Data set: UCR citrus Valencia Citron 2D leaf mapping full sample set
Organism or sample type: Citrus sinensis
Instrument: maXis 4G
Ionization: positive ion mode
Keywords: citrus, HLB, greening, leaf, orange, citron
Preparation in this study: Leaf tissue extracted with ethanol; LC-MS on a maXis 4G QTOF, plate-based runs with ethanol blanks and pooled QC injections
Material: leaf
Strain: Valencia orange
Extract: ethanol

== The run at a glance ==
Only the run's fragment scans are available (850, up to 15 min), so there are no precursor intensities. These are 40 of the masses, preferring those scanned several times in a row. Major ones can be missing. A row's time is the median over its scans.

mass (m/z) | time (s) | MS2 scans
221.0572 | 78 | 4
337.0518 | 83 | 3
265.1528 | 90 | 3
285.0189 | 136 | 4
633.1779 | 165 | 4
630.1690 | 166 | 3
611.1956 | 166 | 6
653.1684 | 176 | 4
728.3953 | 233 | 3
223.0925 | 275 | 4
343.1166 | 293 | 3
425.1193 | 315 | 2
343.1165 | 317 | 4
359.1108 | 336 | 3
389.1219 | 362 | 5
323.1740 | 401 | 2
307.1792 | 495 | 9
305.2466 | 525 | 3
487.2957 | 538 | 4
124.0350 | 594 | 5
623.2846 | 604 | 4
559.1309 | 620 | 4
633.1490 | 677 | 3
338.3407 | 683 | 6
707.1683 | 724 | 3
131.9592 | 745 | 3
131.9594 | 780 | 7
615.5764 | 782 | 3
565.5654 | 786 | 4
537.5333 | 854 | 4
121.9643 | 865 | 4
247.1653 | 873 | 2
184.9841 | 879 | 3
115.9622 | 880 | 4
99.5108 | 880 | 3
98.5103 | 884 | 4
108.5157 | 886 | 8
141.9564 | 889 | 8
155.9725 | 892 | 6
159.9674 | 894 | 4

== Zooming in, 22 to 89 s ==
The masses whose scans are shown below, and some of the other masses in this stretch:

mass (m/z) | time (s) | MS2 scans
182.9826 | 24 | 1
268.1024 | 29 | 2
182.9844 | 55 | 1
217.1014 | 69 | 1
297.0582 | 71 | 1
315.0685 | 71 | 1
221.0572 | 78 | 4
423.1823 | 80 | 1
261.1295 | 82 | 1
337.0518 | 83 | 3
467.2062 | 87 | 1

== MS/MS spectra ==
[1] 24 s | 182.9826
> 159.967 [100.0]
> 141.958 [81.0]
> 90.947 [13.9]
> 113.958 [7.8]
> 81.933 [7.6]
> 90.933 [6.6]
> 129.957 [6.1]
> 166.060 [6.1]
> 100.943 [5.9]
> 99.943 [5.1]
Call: Reads as inorganic or metal-containing ion.

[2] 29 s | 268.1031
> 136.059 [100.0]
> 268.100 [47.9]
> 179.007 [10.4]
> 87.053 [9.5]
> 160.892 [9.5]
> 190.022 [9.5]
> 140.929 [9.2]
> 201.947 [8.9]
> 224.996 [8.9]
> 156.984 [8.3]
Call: Neutral losses: C5H8O4 to 136.059. Likely Adenosine, Nc1ncnc2c1ncn2C1OC(CO)C(O)C1O or a close isomer (C10H13N5O4, [M+H]+). A better scan would help confirm this.
Candidates for C10H13N5O4 [M+H]+, with the chance of each:
  Adenosine, Nc1ncnc2c1ncn2C1OC(CO)C(O)C1O, p=44%
  not listed, p=56%

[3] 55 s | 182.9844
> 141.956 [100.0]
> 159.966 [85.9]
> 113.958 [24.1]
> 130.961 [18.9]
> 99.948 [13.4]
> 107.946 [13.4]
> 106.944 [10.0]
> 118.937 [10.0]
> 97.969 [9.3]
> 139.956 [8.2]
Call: Reads as inorganic or metal-containing ion.

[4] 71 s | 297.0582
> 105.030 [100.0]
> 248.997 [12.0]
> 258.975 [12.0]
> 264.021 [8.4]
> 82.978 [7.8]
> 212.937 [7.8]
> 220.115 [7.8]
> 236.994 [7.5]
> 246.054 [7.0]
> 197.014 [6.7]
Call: Best ion formula, uncertain: C13H13O8+. A better scan would help confirm this. Some main peaks are unassigned, so the spectrum may be mixed.

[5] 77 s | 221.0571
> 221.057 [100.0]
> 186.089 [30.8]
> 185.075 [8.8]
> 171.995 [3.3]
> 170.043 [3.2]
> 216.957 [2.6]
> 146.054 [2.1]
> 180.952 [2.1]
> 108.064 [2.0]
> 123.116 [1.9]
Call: C10H10ClN4+; most likely C10H9ClN4 as [M+H]+. No structure assigned. A better scan would help confirm this.
Candidates for C10H9ClN4 [M+H]+, with the chance of each:
  4-N-(5-chloropyrimidin-2-yl)benzene-1,4-diamine, Nc1ccc(Nc2ncc(Cl)cn2)cc1, p=19%
  Nc1ccc(Nc2nccc(Cl)n2)cc1 (in silico), p=8%
  4-N-(6-chloropyridazin-3-yl)benzene-1,4-diamine, Nc1ccc(Nc2ccc(Cl)nn2)cc1, p=3%
  not listed, p=70%

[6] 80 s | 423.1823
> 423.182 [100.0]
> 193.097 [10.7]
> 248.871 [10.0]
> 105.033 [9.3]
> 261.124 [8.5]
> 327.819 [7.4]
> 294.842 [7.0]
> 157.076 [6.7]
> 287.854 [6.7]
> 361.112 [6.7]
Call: The ion is C16H32NaO11+. This ion alone may not settle the call.

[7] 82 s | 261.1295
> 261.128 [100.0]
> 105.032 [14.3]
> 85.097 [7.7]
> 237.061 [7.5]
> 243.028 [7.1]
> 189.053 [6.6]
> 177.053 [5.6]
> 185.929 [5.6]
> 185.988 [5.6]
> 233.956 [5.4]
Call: Neutral losses: C6H8O6 to 85.097. Best ion formula, uncertain: C10H22NaO6+. This ion alone may not settle the call.

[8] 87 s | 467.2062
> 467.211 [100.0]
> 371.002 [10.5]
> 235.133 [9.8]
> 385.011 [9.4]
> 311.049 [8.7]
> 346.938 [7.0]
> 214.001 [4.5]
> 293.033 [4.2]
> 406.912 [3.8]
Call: Best ion formula, uncertain: C18H36NaO12+. This ion alone may not settle the call.

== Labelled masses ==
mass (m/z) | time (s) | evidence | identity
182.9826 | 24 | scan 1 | probably an inorganic or metal-containing ion
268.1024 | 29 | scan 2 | likely Adenosine or an isomer, C10H13N5O4 [M+H]+
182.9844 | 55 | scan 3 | probably an inorganic or metal-containing ion
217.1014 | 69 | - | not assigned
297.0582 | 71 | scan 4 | tentatively C13H13O8+ (the spectrum may be mixed)
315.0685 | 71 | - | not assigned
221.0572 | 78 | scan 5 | probably C10H9ClN4 [M+H]+
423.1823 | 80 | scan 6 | probably C16H32NaO11+
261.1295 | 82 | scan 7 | tentatively C10H22NaO6+
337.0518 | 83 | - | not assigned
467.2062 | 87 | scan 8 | tentatively C18H36NaO12+